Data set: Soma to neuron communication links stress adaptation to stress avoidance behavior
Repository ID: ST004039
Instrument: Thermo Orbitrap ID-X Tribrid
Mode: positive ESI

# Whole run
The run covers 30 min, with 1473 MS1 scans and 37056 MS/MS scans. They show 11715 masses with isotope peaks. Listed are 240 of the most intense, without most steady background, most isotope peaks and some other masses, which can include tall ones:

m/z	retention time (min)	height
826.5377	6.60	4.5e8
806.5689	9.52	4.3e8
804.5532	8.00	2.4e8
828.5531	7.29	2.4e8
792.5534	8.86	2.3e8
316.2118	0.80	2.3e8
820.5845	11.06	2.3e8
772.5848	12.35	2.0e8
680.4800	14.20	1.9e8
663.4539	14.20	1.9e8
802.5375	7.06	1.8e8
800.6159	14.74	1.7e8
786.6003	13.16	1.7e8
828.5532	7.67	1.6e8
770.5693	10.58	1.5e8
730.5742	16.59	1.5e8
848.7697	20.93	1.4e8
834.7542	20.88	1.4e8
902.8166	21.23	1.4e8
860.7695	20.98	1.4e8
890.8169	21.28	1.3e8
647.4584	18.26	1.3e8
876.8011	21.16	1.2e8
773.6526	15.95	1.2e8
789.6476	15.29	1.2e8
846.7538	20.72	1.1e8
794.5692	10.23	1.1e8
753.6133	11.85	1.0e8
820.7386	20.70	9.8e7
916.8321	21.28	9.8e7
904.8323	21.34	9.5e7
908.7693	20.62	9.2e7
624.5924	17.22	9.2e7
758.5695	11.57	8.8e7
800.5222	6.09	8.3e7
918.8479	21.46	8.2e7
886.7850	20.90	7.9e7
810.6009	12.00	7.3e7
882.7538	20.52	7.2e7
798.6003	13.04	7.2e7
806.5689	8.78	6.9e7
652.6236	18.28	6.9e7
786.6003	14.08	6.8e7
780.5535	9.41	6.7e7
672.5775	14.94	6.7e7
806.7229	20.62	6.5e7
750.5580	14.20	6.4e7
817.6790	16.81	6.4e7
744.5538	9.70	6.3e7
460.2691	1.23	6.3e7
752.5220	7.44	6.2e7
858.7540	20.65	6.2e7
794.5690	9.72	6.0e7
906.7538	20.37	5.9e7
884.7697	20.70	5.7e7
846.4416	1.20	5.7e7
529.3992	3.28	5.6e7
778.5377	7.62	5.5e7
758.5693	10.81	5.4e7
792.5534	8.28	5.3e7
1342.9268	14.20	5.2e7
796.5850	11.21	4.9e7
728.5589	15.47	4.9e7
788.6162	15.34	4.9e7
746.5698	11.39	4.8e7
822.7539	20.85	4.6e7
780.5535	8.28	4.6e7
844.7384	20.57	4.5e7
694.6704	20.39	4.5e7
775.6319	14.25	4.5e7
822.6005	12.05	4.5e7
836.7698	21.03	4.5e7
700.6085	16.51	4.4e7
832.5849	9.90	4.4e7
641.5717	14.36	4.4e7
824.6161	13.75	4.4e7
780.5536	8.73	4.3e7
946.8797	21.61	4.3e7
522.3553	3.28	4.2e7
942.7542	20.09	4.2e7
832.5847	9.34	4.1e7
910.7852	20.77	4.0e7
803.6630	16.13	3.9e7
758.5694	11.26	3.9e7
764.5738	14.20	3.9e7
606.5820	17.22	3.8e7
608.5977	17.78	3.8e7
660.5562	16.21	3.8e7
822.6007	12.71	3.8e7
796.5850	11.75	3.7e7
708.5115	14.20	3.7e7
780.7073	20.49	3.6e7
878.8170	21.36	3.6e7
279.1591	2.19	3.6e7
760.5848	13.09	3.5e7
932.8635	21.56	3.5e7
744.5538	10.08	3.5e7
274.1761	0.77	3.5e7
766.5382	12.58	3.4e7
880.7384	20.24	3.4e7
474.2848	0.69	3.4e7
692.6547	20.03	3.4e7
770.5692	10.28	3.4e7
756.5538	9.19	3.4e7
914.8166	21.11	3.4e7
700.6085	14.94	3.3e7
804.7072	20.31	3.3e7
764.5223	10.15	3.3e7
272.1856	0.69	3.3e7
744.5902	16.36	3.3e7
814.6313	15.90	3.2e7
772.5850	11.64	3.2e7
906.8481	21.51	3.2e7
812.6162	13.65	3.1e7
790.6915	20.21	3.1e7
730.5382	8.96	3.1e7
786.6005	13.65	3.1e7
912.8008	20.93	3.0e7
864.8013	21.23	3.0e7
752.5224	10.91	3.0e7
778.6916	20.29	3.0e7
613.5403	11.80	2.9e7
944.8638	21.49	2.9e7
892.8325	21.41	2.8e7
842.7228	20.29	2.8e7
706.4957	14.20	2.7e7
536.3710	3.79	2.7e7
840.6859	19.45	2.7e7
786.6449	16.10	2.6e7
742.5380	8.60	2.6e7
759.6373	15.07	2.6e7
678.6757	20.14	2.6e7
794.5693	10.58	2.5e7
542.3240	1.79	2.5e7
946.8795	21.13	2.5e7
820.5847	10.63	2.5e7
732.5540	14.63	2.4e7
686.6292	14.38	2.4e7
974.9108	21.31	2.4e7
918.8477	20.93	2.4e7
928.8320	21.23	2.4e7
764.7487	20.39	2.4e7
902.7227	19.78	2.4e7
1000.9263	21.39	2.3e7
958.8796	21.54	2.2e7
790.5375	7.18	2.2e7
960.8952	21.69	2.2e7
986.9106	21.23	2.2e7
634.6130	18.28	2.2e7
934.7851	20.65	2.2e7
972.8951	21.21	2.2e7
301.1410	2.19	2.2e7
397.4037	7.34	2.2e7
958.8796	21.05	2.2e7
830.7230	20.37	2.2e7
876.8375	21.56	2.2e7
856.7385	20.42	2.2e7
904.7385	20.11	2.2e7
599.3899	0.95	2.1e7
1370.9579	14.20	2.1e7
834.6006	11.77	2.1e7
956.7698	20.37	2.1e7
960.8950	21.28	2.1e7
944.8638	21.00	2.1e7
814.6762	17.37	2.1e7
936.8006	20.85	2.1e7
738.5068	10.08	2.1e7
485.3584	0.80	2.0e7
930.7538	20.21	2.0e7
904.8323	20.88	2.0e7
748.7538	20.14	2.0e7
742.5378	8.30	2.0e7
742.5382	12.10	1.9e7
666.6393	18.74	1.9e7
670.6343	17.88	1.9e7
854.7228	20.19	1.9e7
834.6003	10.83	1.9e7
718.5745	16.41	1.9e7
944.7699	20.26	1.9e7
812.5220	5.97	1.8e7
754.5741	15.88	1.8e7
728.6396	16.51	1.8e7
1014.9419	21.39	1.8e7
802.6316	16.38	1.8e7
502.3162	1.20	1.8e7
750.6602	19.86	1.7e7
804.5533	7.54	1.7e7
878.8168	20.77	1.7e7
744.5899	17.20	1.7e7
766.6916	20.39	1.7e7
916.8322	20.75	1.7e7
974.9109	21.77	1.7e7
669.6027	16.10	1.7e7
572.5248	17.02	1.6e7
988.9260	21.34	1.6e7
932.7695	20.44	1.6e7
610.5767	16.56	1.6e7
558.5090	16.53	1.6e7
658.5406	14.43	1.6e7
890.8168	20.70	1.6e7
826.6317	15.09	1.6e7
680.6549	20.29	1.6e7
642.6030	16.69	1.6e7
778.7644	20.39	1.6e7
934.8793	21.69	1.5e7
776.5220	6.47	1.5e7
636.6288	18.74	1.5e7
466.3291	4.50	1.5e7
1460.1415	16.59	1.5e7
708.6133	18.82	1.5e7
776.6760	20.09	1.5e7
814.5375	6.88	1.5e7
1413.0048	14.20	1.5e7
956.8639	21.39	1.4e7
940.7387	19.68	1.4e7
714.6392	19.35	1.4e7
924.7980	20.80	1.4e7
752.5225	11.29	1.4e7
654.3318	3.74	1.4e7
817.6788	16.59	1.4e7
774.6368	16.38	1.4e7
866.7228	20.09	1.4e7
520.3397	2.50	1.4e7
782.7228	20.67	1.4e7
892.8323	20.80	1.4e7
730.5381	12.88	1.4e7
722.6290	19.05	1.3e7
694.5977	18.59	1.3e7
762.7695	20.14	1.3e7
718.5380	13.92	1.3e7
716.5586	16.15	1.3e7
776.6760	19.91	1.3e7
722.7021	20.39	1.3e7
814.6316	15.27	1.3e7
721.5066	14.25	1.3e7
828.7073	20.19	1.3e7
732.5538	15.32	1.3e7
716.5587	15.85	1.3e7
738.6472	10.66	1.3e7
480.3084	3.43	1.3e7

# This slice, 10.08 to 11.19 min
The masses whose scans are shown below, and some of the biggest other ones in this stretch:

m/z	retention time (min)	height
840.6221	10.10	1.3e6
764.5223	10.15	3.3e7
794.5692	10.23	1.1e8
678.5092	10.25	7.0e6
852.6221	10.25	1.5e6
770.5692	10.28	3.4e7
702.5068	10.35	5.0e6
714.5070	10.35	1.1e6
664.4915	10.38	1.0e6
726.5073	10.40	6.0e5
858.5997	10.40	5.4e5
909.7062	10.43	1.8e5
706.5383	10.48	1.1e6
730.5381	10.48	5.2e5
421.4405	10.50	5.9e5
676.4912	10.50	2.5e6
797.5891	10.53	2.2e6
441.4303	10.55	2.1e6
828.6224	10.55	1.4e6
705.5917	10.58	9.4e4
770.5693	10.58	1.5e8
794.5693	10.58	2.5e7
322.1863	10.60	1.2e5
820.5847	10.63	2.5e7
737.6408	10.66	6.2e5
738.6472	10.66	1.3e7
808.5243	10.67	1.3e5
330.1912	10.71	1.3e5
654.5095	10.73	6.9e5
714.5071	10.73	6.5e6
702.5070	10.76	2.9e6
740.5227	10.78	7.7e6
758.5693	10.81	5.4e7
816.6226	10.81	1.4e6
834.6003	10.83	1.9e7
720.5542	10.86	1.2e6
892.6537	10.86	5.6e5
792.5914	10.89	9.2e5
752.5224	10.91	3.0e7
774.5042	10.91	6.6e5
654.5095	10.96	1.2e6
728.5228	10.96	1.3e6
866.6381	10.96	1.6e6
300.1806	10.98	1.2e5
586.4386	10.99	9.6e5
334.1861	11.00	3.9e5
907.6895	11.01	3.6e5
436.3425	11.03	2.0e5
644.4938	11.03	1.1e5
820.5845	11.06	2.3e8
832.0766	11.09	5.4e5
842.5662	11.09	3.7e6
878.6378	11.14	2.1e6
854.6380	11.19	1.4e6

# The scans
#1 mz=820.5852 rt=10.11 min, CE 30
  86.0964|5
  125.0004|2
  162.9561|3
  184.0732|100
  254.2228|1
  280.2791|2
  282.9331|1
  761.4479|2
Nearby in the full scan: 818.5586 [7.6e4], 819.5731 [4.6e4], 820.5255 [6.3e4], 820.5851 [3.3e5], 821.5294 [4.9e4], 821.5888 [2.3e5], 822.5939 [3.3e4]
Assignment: Ion formula C47H83NO8P+; adduct and structure open. Estimated probability 0.99. Class: Glycerophospholipids.
Assigned peaks: 86.0964 = C5H12N+ | 184.0732 = C5H15NO4P+

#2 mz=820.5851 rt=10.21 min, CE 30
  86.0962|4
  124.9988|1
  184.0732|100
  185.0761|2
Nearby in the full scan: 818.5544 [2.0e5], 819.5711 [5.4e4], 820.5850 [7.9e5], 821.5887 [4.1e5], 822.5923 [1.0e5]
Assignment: Ion C47H83NO8P+, likely [M+H]+ of C47H82NO8P; structure open. Estimated probability 0.96. Class: Glycerophospholipids.
Assigned peaks: 184.0732 = C5H15NO4P+

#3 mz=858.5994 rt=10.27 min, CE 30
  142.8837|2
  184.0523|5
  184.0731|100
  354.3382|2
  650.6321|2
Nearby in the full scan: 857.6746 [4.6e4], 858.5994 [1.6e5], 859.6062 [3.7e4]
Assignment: Fragments are those of a phosphatidylcholine. Mass fits PC 42:8, C50H84NO8P, as [M+H]+. Sum composition; the individual chains are not resolved.
Assigned peaks: 184.0731 = C5H15NO4P+

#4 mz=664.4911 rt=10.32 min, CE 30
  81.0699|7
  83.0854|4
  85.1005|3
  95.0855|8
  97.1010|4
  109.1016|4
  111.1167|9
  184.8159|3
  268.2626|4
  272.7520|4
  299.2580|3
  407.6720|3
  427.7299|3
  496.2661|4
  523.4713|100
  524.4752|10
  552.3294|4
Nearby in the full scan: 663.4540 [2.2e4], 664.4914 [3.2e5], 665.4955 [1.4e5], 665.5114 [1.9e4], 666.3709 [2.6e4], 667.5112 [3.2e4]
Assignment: PE 30:0, C35H70NO8P, [M+H]+; phosphatidylethanolamine by its class-specific fragments. Sum composition; the individual chains are not resolved.
Assigned peaks: 81.0699 = C6H9+ | 95.0855 = C7H11+ | 111.1167 = C8H15+ | 523.4713 = C33H63O4+

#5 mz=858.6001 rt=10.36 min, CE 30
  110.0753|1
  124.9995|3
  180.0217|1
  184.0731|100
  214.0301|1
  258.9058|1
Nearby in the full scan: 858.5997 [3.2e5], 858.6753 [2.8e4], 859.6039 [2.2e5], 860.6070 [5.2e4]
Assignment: Level 3: PC 42:8 | C50H84NO8P | [M+H]+.
Assigned peaks: 184.0731 = C5H15NO4P+

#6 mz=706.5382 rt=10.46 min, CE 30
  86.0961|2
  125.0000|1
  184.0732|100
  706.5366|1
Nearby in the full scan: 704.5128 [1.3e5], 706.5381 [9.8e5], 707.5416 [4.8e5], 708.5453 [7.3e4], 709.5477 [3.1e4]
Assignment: [M+H]+ of PC 30:0, C38H76NO8P. Estimated probability 0.93.
Assigned peaks: 184.0732 = C5H15NO4P+ | 706.5366 = precursor

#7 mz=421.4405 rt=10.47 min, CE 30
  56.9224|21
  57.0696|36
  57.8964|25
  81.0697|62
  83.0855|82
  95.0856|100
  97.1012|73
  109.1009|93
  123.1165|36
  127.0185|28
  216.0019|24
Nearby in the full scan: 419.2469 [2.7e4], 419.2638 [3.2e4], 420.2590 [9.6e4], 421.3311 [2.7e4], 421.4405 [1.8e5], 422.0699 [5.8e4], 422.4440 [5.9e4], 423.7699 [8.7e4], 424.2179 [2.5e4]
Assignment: Ion formula C29H57O+; adduct and structure open. Estimated probability 0.91.
Ranked candidates for C29H56O [M+H]+: nonacosa-20,23-dien-11-ol, CCCCCC=CCC=CCCCCCCCCC(O)CCCCCCCCCC (20%) | nonacosa-20,23-dien-10-ol, CCCCCC=CCC=CCCCCCCCCCC(O)CCCCCCCCC (15%) | cyclononacosanone, O=C1CCCCCCCCCCCCCCCCCCCCCCCCCCCC1 (4%) | not listed (61%)
Assigned peaks: 57.0696 = C4H9+ | 81.0697 = C6H9+ | 83.0855 = C6H11+ | 95.0856 = C7H11+ | 97.1012 = C7H13+ | 109.1009 = C8H13+ | 123.1165 = C9H15+

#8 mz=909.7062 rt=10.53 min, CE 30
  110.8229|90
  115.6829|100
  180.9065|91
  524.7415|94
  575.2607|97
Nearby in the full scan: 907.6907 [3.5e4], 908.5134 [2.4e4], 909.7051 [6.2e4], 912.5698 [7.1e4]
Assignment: Best ion formula, uncertain: C52H98N2O8P+. This scan alone may not settle the call. Much of the strong signal is not assigned to this ion.

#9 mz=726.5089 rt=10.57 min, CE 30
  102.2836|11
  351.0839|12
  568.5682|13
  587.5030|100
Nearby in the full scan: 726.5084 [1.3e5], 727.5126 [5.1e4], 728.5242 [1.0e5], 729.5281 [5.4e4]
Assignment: Ion formula C40H73NO8P+; adduct and structure open. Estimated probability 0.91. Class: Glycerophospholipids. This scan alone may not settle the call.
Assigned peaks: 587.5030 = C38H67O4+

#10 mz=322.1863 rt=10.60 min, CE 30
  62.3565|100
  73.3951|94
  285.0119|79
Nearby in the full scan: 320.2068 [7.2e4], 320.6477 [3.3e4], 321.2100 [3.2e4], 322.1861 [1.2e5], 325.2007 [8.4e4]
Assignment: Ion formula C14H28NO7+; adduct and structure open. This scan alone may not settle the call. Much of the strong signal is not assigned to this ion.

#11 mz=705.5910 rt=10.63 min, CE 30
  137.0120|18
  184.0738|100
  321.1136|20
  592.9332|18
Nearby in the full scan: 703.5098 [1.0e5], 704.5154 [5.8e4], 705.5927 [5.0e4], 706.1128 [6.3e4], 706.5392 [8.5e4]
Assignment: Likely the lipid SM 34:0;O2 (C39H81N2O6P, [M+H]+). Estimated probability 0.72. The spectrum may be mixed.
Assigned peaks: 184.0738 = C5H15NO4P+

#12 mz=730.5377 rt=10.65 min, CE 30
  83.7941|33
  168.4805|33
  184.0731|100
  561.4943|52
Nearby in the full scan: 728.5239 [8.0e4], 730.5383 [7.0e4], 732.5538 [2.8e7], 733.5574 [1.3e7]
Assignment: Ion formula C40H77NO8P+; adduct and structure open. This scan alone may not settle the call.

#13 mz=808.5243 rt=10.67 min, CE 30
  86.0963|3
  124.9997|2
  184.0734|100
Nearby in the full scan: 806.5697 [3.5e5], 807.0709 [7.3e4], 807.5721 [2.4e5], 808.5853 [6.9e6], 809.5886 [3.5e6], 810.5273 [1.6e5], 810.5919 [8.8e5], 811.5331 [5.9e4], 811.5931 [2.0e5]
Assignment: Ion formula C43H80KNO8P+; adduct and structure open. Estimated probability 0.93. Class: Glycerophospholipids. This ion alone may not settle the call.

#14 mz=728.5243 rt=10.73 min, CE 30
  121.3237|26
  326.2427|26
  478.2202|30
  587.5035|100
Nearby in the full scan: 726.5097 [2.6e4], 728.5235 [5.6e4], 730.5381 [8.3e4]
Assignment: Best ion formula, uncertain: C40H75NO8P+. This scan alone may not settle the call. Estimated probability 0.81.
Assigned peaks: 587.5035 = C38H67O4+

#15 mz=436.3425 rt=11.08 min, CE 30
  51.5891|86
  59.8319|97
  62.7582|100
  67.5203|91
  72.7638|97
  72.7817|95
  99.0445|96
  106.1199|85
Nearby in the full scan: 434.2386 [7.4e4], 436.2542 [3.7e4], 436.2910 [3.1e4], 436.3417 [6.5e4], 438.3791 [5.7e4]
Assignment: Best ion formula, uncertain: C26H46NO4+. This scan alone may not settle the call. Much of the strong signal is not assigned to this ion. The spectrum may be mixed.

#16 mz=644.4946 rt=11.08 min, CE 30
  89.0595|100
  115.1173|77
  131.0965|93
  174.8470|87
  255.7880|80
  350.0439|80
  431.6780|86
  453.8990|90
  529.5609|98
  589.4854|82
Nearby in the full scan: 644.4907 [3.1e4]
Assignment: Best ion formula, uncertain: C32H70NO11+. This scan alone may not settle the call. Much of the strong signal is not assigned to this ion.

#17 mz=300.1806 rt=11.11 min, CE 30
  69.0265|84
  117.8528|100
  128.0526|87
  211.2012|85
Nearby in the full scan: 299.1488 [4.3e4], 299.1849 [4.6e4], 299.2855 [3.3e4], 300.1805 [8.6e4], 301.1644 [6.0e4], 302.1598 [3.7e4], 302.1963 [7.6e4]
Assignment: Best ion formula, uncertain: C15H26NO5+. This scan alone may not settle the call. Much of the strong signal is not assigned to this ion.

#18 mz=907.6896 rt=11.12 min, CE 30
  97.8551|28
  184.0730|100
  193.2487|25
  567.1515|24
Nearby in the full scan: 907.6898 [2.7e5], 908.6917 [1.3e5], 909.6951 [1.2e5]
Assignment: A weak lead: PC 44:6, C52H92NO8P, [M+NH4]+. Estimated probability 0.62.
Assigned peaks: 184.0730 = C5H15NO4P+

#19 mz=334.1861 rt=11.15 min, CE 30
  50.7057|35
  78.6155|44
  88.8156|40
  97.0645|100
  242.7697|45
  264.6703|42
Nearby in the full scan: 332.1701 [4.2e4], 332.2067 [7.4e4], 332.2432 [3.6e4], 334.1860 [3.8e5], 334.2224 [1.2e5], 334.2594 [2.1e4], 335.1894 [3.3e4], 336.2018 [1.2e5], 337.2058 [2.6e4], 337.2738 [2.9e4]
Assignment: Best ion formula, uncertain: C15H28NO7+. This scan alone may not settle the call. Much of the strong signal is not assigned to this ion.

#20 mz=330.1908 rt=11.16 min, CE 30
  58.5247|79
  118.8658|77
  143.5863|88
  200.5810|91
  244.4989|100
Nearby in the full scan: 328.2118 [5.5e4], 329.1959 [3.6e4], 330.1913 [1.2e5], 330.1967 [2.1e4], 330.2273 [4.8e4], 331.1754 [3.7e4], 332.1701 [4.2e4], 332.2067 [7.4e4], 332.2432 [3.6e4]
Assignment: Best ion formula, uncertain: C16H28NO6+. This scan alone may not settle the call. Much of the strong signal is not assigned to this ion.

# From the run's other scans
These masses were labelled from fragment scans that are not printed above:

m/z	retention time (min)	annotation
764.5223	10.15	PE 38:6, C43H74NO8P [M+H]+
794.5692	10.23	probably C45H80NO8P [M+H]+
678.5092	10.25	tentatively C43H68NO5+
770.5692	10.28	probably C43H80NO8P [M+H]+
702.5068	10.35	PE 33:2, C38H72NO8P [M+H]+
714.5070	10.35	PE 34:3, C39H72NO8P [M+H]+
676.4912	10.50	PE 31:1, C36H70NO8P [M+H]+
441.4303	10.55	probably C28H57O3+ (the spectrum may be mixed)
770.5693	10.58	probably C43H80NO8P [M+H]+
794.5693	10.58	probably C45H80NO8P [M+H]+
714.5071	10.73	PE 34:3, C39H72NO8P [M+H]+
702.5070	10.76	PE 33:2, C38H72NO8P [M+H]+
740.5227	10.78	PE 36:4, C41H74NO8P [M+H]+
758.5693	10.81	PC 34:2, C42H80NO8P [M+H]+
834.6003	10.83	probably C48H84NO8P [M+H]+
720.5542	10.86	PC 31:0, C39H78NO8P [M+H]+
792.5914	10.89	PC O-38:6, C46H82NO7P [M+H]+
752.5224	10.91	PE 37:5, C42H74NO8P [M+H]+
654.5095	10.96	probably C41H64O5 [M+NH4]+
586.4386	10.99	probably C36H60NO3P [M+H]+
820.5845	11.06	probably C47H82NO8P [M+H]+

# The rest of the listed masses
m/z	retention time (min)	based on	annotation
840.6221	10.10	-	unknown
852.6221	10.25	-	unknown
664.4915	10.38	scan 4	PE 30:0, C35H70NO8P [M+H]+
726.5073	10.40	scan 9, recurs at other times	probably C40H73NO8P+ (perhaps background, or a peak's tail)
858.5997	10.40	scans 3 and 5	PC 42:8, C50H84NO8P [M+H]+
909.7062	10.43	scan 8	tentatively C52H98N2O8P+ (the spectrum may be mixed)
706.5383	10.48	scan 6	PC 30:0, C38H76NO8P [M+H]+
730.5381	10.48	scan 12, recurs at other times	probably C40H77NO8P+ (perhaps background, or a peak's tail)
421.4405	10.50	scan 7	C29H57O+
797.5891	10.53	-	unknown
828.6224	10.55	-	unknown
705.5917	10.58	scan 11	likely SM 34:0;O2, C39H81N2O6P [M+H]+ (the spectrum may be mixed)
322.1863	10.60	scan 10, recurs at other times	probably C14H28NO7+ (the spectrum may be mixed) (perhaps background, or a peak's tail)
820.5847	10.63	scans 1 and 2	probably C47H82NO8P [M+H]+
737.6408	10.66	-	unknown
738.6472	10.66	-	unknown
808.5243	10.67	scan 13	probably C43H80KNO8P+
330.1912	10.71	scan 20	tentatively C16H28NO6+ (the spectrum may be mixed)
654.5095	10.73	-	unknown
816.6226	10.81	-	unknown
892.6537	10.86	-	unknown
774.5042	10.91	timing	probably [M+Na]+ of the molecule that gives 752.5224 (PE 37:5)
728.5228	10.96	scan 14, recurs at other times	tentatively C40H75NO8P+ (perhaps background, or a peak's tail)
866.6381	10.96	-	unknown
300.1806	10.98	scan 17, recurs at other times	tentatively C15H26NO5+ (the spectrum may be mixed) (perhaps background, or a peak's tail)
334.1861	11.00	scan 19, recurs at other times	tentatively C15H28NO7+ (the spectrum may be mixed) (perhaps background, or a peak's tail)
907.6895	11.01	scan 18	tentatively PC 44:6, C52H92NO8P [M+NH4]+
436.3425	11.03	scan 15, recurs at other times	tentatively C26H46NO4+ (the spectrum may be mixed) (perhaps background, or a peak's tail)
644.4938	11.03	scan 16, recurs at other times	tentatively C32H70NO11+ (the spectrum may be mixed) (perhaps background, or a peak's tail)
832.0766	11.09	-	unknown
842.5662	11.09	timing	probably [M+Na]+ of the molecule that gives 820.5845 (C47H82NO8P)
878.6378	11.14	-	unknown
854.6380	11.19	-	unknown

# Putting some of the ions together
- At 10.91 min, 2 masses probably come from one molecule, PE 37:5 (C42H74NO8P): 752.5224 [M+H]+ and 774.5042 [M+Na]+.
- At 11.06 min, 2 masses probably come from one molecule, C47H82NO8P: 820.5845 [M+H]+ and 842.5662 [M+Na]+.